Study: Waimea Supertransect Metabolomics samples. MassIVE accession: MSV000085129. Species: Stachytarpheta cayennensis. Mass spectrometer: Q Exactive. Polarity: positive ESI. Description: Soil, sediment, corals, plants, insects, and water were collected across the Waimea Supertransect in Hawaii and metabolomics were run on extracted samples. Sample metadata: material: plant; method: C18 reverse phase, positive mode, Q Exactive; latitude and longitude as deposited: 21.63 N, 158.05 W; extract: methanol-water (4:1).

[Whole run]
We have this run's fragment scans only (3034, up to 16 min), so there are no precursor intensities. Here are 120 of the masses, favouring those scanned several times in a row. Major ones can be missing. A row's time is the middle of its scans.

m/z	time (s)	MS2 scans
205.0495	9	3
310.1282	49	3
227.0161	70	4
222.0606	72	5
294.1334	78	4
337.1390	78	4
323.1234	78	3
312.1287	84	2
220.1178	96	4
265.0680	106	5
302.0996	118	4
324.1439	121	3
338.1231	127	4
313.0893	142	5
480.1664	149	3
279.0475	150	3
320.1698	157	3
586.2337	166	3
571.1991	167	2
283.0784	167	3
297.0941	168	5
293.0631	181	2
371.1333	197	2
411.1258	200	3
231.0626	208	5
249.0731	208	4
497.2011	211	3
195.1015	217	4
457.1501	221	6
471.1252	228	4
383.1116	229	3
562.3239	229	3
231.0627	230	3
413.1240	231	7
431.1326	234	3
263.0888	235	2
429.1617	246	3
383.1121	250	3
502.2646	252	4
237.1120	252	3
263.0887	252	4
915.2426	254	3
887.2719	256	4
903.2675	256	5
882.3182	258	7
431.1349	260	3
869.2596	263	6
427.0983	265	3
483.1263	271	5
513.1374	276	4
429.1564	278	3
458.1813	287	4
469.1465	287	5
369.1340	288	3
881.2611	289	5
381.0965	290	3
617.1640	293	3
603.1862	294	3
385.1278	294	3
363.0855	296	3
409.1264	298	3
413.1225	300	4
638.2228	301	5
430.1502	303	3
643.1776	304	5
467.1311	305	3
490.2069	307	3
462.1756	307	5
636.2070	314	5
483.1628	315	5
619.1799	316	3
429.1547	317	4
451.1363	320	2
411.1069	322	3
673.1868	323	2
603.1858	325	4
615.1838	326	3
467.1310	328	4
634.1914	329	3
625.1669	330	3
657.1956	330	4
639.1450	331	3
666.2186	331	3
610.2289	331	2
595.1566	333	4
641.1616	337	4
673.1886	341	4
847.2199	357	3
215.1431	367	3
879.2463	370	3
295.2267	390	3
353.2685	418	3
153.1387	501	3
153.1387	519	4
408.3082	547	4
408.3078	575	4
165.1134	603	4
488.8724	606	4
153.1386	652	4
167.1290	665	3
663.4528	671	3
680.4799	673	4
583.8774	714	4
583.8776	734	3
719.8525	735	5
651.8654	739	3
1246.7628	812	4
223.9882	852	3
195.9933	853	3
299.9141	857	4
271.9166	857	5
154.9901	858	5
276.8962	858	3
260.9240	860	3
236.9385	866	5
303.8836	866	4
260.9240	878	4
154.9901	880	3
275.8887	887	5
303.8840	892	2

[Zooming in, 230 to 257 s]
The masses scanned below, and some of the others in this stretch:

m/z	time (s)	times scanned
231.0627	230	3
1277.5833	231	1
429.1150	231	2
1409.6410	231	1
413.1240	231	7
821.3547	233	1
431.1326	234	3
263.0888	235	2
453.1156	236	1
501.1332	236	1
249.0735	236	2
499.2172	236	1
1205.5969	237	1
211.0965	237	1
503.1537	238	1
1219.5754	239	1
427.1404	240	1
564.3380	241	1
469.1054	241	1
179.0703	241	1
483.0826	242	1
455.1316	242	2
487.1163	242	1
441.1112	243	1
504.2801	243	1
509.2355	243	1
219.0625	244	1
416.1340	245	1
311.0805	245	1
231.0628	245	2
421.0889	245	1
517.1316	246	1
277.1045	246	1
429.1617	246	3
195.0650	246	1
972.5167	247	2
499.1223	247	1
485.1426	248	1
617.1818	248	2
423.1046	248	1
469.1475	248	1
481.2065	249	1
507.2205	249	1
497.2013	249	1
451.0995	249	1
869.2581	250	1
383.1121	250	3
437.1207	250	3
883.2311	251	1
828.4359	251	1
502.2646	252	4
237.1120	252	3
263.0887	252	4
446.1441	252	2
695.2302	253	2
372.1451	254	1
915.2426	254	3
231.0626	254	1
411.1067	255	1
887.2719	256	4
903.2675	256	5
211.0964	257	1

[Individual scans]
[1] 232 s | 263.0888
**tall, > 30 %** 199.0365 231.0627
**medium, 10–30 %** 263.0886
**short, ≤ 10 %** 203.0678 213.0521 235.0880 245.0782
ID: Likely formula C12H16O5 ([M+Na]+, ion C12H16NaO5+). A better scan would help confirm this.
Annotated peaks: 203.0678 C10H12NaO3+; 231.0627 C11H12NaO4+; 245.0782 C12H14NaO4+; 263.0886 C12H16NaO5+ precursor

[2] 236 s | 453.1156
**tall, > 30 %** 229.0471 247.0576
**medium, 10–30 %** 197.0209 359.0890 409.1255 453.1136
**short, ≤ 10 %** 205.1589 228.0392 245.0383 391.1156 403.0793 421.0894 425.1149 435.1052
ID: Likely formula C22H22O9 ([M+Na]+, ion C22H22NaO9+).
Annotated peaks: 197.0209 C10H6NaO3+; 229.0471 C11H10NaO4+; 247.0576 C11H12NaO5+; 359.0890 C20H16NaO5+; 391.1156 C21H20NaO6+; 409.1255 C21H22NaO7+; 435.1052 C22H20NaO8+; 453.1136 C22H22NaO9+ precursor

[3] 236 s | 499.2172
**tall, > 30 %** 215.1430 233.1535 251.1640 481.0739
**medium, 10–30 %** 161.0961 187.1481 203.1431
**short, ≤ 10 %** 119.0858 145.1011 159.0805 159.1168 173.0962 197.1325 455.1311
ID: Likely formula C24H34O11 ([M+H]+, ion C24H35O11+). Likely class: Prenol lipids.
Annotated peaks: 119.0858 C9H11+; 145.1011 C11H13+; 159.0805 C11H11O+; 159.1168 C12H15+; 161.0961 C11H13O+; 173.0962 C12H13O+; 187.1481 C14H19+; 197.1325 C15H17+; 203.1431 C14H19O+; 215.1430 C15H19O+; 233.1535 C15H21O2+; 251.1640 C15H23O3+

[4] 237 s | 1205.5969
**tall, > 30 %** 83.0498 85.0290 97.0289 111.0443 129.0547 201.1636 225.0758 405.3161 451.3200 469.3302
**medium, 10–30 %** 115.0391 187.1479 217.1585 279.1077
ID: The ion is C58H93O26+. Likely class: Prenol lipids.
Annotated peaks: 83.0498 C5H7O+; 85.0290 C4H5O2+; 97.0289 C5H5O2+; 111.0443 C6H7O2+; 115.0391 C5H7O3+; 129.0547 C6H9O3+; 187.1479 C14H19+; 201.1636 C15H21+; 217.1585 C15H21O+; 225.0758 C11H13O5+; 279.1077 C11H19O8+; 405.3161 C29H41O+; 451.3200 C30H43O3+

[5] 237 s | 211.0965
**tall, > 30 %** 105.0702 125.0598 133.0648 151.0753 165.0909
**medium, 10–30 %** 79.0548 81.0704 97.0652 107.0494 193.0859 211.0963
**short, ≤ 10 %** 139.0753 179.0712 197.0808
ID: The ion is C11H15O4+.
Candidates for C11H14O4 [M+H]+, with the chance of each: 0.04 COC(=O)C1CC=CC2(C)COC(=O)C12; 0.03 COC(=O)C1CC=CC2C(C)OC(=O)C12; 0.03 COC(=O)C1COC(=O)C2=C(C)CCC21 (in silico); 0.90 none of these
Annotated peaks: 79.0548 C6H7+; 81.0704 C6H9+; 97.0652 C6H9O+; 105.0702 C8H9+; 107.0494 C7H7O+; 125.0598 C7H9O2+; 133.0648 C9H9O+; 139.0753 C8H11O2+; 151.0753 C9H11O2+; 165.0909 C10H13O2+; 179.0712 C10H11O3+; 193.0859 C11H13O3+; 197.0808 C10H13O4+; 211.0963 C11H15O4+ precursor

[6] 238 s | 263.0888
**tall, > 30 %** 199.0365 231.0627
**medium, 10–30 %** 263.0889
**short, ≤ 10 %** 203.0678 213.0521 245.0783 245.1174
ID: Best ion formula, uncertain: C12H16NaO5+. Possibly formed in the source.
Annotated peaks: 203.0678 C10H12NaO3+; 231.0627 C11H12NaO4+; 245.0783 C12H14NaO4+; 263.0889 C12H16NaO5+ precursor

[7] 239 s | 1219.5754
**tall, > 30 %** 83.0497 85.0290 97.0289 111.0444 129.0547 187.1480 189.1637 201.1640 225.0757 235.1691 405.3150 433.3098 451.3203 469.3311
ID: The ion is C58H91O27+. Likely class: Prenol lipids.
Annotated peaks: 83.0497 C5H7O+; 85.0290 C4H5O2+; 97.0289 C5H5O2+; 111.0444 C6H7O2+; 129.0547 C6H9O3+; 187.1480 C14H19+; 189.1637 C14H21+; 201.1640 C15H21+; 225.0757 C11H13O5+; 235.1691 C15H23O2+; 405.3150 C29H41O+; 433.3098 C30H41O2+; 451.3203 C30H43O3+; 469.3311 C30H45O4+

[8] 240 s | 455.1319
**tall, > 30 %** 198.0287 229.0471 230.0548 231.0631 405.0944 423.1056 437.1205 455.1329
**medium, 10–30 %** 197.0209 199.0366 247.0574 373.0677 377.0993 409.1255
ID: Best ion formula, uncertain: C22H24NaO9+.
Annotated peaks: 197.0209 C10H6NaO3+; 198.0287 C10H7NaO3+•; 199.0366 C10H8NaO3+; 229.0471 C11H10NaO4+; 230.0548 C11H11NaO4+•; 231.0631 C11H12NaO4+; 247.0574 C11H12NaO5+; 377.0993 C20H18NaO6+; 409.1255 C21H22NaO7+; 423.1056 C21H20NaO8+; 437.1205 C22H22NaO8+; 455.1329 C22H24NaO9+ precursor

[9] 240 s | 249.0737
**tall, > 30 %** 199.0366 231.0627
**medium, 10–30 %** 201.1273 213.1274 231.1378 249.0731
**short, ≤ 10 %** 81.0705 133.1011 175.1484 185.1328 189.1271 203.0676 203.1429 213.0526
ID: Tentatively Genipin, COC(=O)C1=COC(O)C2C(CO)=CCC12 (C11H14O5, [M+Na]+).
Candidates for C11H14O5 [M+Na]+, with the chance of each: 0.57 Genipin, COC(=O)C1=COC(O)C2C(CO)=CCC12; 0.05 COC(=O)C1=C2CCC(C)=C2C(O)OC1O; 0.38 none of these
Annotated peaks: 81.0705 C6H9+; 203.0676 C10H12NaO3+; 231.0627 C11H12NaO4+; 249.0731 C11H14NaO5+ precursor

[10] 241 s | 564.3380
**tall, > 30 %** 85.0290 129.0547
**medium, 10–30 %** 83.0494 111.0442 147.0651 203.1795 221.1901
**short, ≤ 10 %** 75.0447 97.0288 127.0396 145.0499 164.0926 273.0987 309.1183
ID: Likely formula C27H46O11 ([M+NH4]+, ion C27H50NO11+).
Annotated peaks: 75.0447 C3H7O2+; 83.0494 C5H7O+; 85.0290 C4H5O2+; 97.0288 C5H5O2+; 111.0442 C6H7O2+; 127.0396 C6H7O3+; 129.0547 C6H9O3+; 145.0499 C6H9O4+; 147.0651 C6H11O4+; 164.0926 C6H14NO4+; 203.1795 C15H23+; 221.1901 C15H25O+; 309.1183 C12H21O9+

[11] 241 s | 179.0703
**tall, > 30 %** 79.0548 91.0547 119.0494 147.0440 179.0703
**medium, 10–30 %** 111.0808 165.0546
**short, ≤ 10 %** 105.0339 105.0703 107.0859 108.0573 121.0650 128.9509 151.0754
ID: The ion is C10H11O3+.
Annotated peaks: 79.0548 C6H7+; 91.0547 C7H7+; 105.0339 C7H5O+; 119.0494 C8H7O+; 121.0650 C8H9O+; 147.0440 C9H7O2+; 151.0754 C9H11O2+; 165.0546 C9H9O3+; 179.0703 C10H11O3+ precursor

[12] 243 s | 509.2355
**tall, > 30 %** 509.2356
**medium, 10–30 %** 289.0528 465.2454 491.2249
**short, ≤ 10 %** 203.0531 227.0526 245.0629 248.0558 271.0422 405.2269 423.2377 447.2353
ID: Likely formula C24H38O10 ([M+Na]+, ion C24H38NaO10+).
Annotated peaks: 245.0629 C8H14NaO7+; 271.0422 C9H12NaO8+; 289.0528 C9H14NaO9+; 447.2353 C23H36NaO7+; 465.2454 C23H38NaO8+; 491.2249 C24H36NaO9+; 509.2356 C24H38NaO10+ precursor

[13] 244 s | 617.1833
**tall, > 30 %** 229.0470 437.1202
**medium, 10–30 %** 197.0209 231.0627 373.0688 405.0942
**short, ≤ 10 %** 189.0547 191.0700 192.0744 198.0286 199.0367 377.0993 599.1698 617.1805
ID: Likely formula C28H34O14 ([M+Na]+, ion C28H34NaO14+).
Annotated peaks: 189.0547 C11H9O3+; 191.0700 C11H11O3+; 197.0209 C10H6NaO3+; 199.0367 C10H8NaO3+; 229.0470 C11H10NaO4+; 231.0627 C11H12NaO4+; 377.0993 C20H18NaO6+; 405.0942 C21H18NaO7+; 437.1202 C22H22NaO8+; 617.1805 C28H34NaO14+ precursor

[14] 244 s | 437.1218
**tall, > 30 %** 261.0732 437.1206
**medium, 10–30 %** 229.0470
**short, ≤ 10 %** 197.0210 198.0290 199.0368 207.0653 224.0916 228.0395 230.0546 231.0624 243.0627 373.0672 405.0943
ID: Best ion formula, uncertain: C22H22NaO8+. A better scan would help confirm this.
Candidates for C22H22O8 [M+Na]+, with the chance of each: 0.28 COc1cc(C2c3cc4c(cc3C(OC)C3COC(=O)C23)OCO4)cc(OC)c1O; 0.72 none of these
Annotated peaks: 197.0210 C10H6NaO3+; 199.0368 C10H8NaO3+; 207.0653 C11H11O4+; 229.0470 C11H10NaO4+; 230.0546 C11H11NaO4+•; 231.0624 C11H12NaO4+; 243.0627 C12H12NaO4+; 261.0732 C12H14NaO5+; 405.0943 C21H18NaO7+; 437.1206 C22H22NaO8+ precursor

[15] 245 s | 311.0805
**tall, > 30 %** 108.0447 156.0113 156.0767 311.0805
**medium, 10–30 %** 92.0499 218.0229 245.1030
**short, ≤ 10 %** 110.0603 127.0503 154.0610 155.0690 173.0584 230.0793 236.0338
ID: C12H14N4O4S, seen as [M+H]+. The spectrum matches Sulfadimethoxine, COc1cc(NS(=O)(=O)c2ccc(N)cc2)nc(OC)n1 (MSI level 2). Compound class: Benzene and substituted derivatives.
Annotated peaks: 92.0499 C6H6N+; 108.0447 C6H6NO+; 110.0603 C6H8NO+; 127.0503 C5H7N2O2+; 154.0610 C6H8N3O2+; 156.0113 C6H6NO2S+; 156.0767 C6H10N3O2+; 218.0229 C6H8N3O4S+; 245.1030 C12H13N4O2+; 311.0805 C12H15N4O4S+ precursor

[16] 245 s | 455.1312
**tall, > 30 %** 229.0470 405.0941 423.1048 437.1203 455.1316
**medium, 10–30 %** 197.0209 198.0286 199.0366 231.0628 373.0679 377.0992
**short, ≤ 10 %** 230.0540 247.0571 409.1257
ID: Best ion formula, uncertain: C22H24NaO9+.
Annotated peaks: 197.0209 C10H6NaO3+; 198.0286 C10H7NaO3+•; 199.0366 C10H8NaO3+; 229.0470 C11H10NaO4+; 231.0628 C11H12NaO4+; 377.0992 C20H18NaO6+; 409.1257 C21H22NaO7+; 423.1048 C21H20NaO8+; 437.1203 C22H22NaO8+; 455.1316 C22H24NaO9+ precursor

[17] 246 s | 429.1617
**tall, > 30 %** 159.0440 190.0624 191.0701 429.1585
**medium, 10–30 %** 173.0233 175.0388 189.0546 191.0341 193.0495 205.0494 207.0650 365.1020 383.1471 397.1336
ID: Formula candidates: C17H25N4O9+ 0.42.

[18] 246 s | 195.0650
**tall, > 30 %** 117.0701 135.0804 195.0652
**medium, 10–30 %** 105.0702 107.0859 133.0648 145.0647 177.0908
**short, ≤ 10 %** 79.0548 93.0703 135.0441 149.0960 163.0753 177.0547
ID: The ion is C10H11O4+.
Annotated peaks: 79.0548 C6H7+; 93.0703 C7H9+; 105.0702 C8H9+; 107.0859 C8H11+; 117.0701 C9H9+; 133.0648 C9H9O+; 135.0441 C8H7O2+; 177.0547 C10H9O3+; 195.0652 C10H11O4+ precursor

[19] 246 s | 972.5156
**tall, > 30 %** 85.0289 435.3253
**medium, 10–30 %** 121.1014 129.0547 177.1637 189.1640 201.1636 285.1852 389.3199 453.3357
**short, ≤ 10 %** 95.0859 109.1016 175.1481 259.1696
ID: Likely formula C48H74O19 ([M+NH4]+, ion C48H78NO19+).
Candidates for C48H74O19 [M+NH4]+, with the chance of each: 0.32 CC1OC(OC2C(OC3C(OC4CCC5(C)C(CCC6(C)C5CC=C5C7CC8(C)CC(OC8=O)C7(C)CCC56C)C4(C)CO)OC(C(=O)O)C(O)C3O)OC(CO)C(O)C2O)C(O)C(O)C1O; 0.06 Dumortierinoside A, CC1OC(OC2C(OC3C(OC4CCC5(C)C(CCC6(C)C5CC=C5C7CC(C)(C)CC(O)C78CC(OC8=O)C56C)C4(C)C)OC(C(=O)O)C(O)C3O)OC(CO)C(O)C2O)C(O)C(O)C1O; 0.06 CC1OC(OC2C(OC3C(OC4CCC5(C)C(CCC6(C)C5CC=C5C7CC(C)(C(=O)O)CC(=O)C7(C)CCC56C)C4(C)C)OC(C(=O)O)C(O)C3O)OC(CO)C(O)C2O)C(O)C(O)C1O; 0.56 none of these
Annotated peaks: 85.0289 C4H5O2+; 95.0859 C7H11+; 109.1016 C8H13+; 121.1014 C9H13+; 129.0547 C6H9O3+; 175.1481 C13H19+; 177.1637 C13H21+; 189.1640 C14H21+; 201.1636 C15H21+; 259.1696 C17H23O2+; 285.1852 C19H25O2+; 389.3199 C29H41+; 435.3253 C30H43O2+

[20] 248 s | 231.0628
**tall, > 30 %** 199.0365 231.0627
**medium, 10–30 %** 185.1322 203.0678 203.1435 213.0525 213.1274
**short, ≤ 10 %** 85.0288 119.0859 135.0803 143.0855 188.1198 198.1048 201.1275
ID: Likely formula C11H12O4 ([M+Na]+, ion C11H12NaO4+). A better scan would help confirm this.
Annotated peaks: 85.0288 C4H5O2+; 119.0859 C9H11+; 135.0803 C9H11O+; 199.0365 C10H8NaO3+; 203.0678 C10H12NaO3+; 213.0525 C11H10NaO3+; 231.0627 C11H12NaO4+ precursor

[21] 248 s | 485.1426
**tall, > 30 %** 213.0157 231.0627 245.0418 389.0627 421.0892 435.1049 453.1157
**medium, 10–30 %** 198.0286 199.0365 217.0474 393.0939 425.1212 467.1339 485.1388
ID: Likely formula C23H26O10 ([M+Na]+, ion C23H26NaO10+).
Annotated peaks: 198.0286 C10H7NaO3+•; 199.0365 C10H8NaO3+; 213.0157 C10H6NaO4+; 217.0474 C10H10NaO4+; 231.0627 C11H12NaO4+; 245.0418 C11H10NaO5+; 425.1212 C21H22NaO8+; 453.1157 C22H22NaO9+; 467.1339 C23H24NaO9+; 485.1388 C23H26NaO10+ precursor

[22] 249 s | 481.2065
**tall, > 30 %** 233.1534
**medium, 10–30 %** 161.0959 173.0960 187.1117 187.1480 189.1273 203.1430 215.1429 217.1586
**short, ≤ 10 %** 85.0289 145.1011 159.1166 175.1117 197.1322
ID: The ion is C24H33O10+. Likely class: Prenol lipids.
Annotated peaks: 85.0289 C4H5O2+; 145.1011 C11H13+; 159.1166 C12H15+; 161.0959 C11H13O+; 173.0960 C12H13O+; 175.1117 C12H15O+; 187.1117 C13H15O+; 187.1480 C14H19+; 189.1273 C13H17O+; 197.1322 C15H17+; 203.1430 C14H19O+; 215.1429 C15H19O+; 217.1586 C15H21O+; 233.1534 C15H21O2+

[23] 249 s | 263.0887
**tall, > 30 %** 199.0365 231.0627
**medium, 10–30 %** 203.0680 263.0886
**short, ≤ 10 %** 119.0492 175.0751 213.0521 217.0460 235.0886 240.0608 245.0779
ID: Losses from the precursor: CH4O to 231.0627, C2H4O2 to 203.0680. Formula candidates: C12H16NaO5+ 0.16.

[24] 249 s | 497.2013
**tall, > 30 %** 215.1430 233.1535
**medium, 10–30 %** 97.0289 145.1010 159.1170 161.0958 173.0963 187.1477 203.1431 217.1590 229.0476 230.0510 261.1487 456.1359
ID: The ion is C24H33O11+.
Annotated peaks: 97.0289 C5H5O2+; 145.1010 C11H13+; 159.1170 C12H15+; 161.0958 C11H13O+; 173.0963 C12H13O+; 187.1477 C14H19+; 203.1431 C14H19O+; 215.1430 C15H19O+; 217.1590 C15H21O+; 233.1535 C15H21O2+; 261.1487 C16H21O3+

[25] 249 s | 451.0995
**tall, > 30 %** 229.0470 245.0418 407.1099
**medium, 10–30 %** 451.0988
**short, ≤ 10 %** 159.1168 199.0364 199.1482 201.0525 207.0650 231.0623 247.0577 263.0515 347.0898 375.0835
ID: Likely formula C22H20O9 ([M+Na]+, ion C22H20NaO9+).
Annotated peaks: 199.0364 C10H8NaO3+; 201.0525 C10H10NaO3+; 229.0470 C11H10NaO4+; 245.0418 C11H10NaO5+; 375.0835 C20H16NaO6+; 407.1099 C21H20NaO7+; 451.0988 C22H20NaO9+ precursor

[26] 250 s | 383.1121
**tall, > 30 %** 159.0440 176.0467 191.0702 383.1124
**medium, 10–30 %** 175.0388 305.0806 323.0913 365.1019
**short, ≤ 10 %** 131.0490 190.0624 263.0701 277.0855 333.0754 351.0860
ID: Likely formula C21H18O7 ([M+H]+, ion C21H19O7+).
Annotated peaks: 131.0490 C9H7O+; 159.0440 C10H7O2+; 175.0388 C10H7O3+; 176.0467 C10H8O3+•; 191.0702 C11H11O3+; 263.0701 C17H11O3+; 305.0806 C19H13O4+; 323.0913 C19H15O5+; 333.0754 C20H13O5+; 351.0860 C20H15O6+; 365.1019 C21H17O6+; 383.1124 C21H19O7+ precursor

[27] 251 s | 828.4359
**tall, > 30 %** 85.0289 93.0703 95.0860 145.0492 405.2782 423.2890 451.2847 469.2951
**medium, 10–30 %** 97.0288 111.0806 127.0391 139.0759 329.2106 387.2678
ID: Best ion formula, uncertain: C41H66NO16+.
Annotated peaks: 85.0289 C4H5O2+; 93.0703 C7H9+; 95.0860 C7H11+; 97.0288 C5H5O2+; 111.0806 C7H11O+; 127.0391 C6H7O3+; 139.0759 C8H11O2+; 145.0492 C6H9O4+; 387.2678 C28H35O+; 423.2890 C28H39O3+; 451.2847 C29H39O4+; 469.2951 C29H41O5+

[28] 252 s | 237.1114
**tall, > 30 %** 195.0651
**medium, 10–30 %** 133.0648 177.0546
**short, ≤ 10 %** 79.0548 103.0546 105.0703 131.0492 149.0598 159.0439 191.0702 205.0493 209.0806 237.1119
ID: Likely formula C13H16O4 ([M+H]+, ion C13H17O4+).
Annotated peaks: 105.0703 C8H9+; 131.0492 C9H7O+; 133.0648 C9H9O+; 159.0439 C10H7O2+; 177.0546 C10H9O3+; 191.0702 C11H11O3+; 195.0651 C10H11O4+; 237.1119 C13H17O4+ precursor

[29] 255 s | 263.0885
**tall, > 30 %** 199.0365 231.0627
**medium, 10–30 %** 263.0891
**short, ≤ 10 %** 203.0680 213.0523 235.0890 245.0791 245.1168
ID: Best ion formula, uncertain: C12H16NaO5+. Another ion of the same compound would help confirm this.
Annotated peaks: 203.0680 C10H12NaO3+; 231.0627 C11H12NaO4+; 245.0791 C12H14NaO4+; 263.0891 C12H16NaO5+ precursor

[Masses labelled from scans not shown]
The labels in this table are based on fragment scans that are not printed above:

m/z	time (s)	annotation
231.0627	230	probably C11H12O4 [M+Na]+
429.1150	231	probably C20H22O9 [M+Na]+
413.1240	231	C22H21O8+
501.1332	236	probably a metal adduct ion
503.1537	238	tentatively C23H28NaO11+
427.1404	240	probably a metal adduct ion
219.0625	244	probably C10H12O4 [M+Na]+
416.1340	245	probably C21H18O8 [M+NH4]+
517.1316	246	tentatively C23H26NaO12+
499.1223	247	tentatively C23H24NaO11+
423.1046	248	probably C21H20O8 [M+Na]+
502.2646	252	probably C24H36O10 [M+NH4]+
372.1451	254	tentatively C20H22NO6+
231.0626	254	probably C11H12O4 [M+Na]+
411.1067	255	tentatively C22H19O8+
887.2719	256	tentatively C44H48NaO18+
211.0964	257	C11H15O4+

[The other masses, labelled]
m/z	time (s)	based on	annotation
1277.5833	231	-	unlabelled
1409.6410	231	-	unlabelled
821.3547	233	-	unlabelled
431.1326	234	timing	probably [M+H]+ of the molecule that gives 453.1156 (C22H22O9)
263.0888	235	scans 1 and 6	probably C12H16O5 [M+Na]+
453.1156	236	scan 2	probably C22H22O9 [M+Na]+
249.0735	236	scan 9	tentatively Genipin, C11H14O5 [M+Na]+
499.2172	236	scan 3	probably C24H34O11 [M+H]+
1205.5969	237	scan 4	C58H93O26+
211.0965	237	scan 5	C11H15O4+
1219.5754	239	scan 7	C58H91O27+
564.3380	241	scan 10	probably C27H46O11 [M+NH4]+
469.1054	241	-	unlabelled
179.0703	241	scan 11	C10H11O3+
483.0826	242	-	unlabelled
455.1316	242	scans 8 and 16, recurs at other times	tentatively C22H24NaO9+ (perhaps background, or a peak's tail)
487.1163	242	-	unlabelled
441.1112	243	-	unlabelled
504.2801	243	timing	probably [M+NH4]+ of the molecule that gives 509.2355 (C24H38O10)
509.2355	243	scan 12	probably C24H38O10 [M+Na]+
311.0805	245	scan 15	putatively Sulfadimethoxine, C12H14N4O4S [M+H]+, often an added standard
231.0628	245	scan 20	probably C11H12O4 [M+Na]+
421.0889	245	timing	probably [M+Na]+ of the molecule that gives 416.1340 (C21H18O8)
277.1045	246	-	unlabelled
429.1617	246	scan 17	unlabelled
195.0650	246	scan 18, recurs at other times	C10H11O4+ (perhaps background, or a peak's tail)
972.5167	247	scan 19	probably C48H74O19 [M+NH4]+
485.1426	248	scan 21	probably C23H26O10 [M+Na]+
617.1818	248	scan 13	probably C28H34O14 [M+Na]+
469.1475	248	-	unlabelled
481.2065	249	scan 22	C24H33O10+
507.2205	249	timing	probably [M+Na]+ of the molecule that gives 502.2646 (C24H36O10)
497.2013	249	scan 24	C24H33O11+
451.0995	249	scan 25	probably C22H20O9 [M+Na]+
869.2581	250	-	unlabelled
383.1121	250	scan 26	probably C21H18O7 [M+H]+
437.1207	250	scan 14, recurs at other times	tentatively C22H22NaO8+ (perhaps background, or a peak's tail)
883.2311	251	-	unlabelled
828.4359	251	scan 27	tentatively C41H66NO16+
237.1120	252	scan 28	probably C13H16O4 [M+H]+
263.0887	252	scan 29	tentatively C12H16NaO5+
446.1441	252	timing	probably [M+NH4]+ of the molecule that gives 451.0995 (C22H20O9)
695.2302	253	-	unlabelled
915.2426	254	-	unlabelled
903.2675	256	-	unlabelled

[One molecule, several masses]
- At 236 s, 2 masses probably come from one molecule, C22H22O9: 453.1156 [M+Na]+ and 431.1326 [M+H]+.
- At 243 s, 2 masses probably come from one molecule, C24H38O10: 509.2355 [M+Na]+ and 504.2801 [M+NH4]+.
- At 245 s, 2 masses probably come from one molecule, C21H18O8: 416.1340 [M+NH4]+ and 421.0889 [M+Na]+.
- At 249 s, 2 masses probably come from one molecule, C22H20O9: 451.0995 [M+Na]+ and 446.1441 [M+NH4]+.
- At 252 s, 2 masses probably come from one molecule, C24H36O10: 502.2646 [M+NH4]+ and 507.2205 [M+Na]+.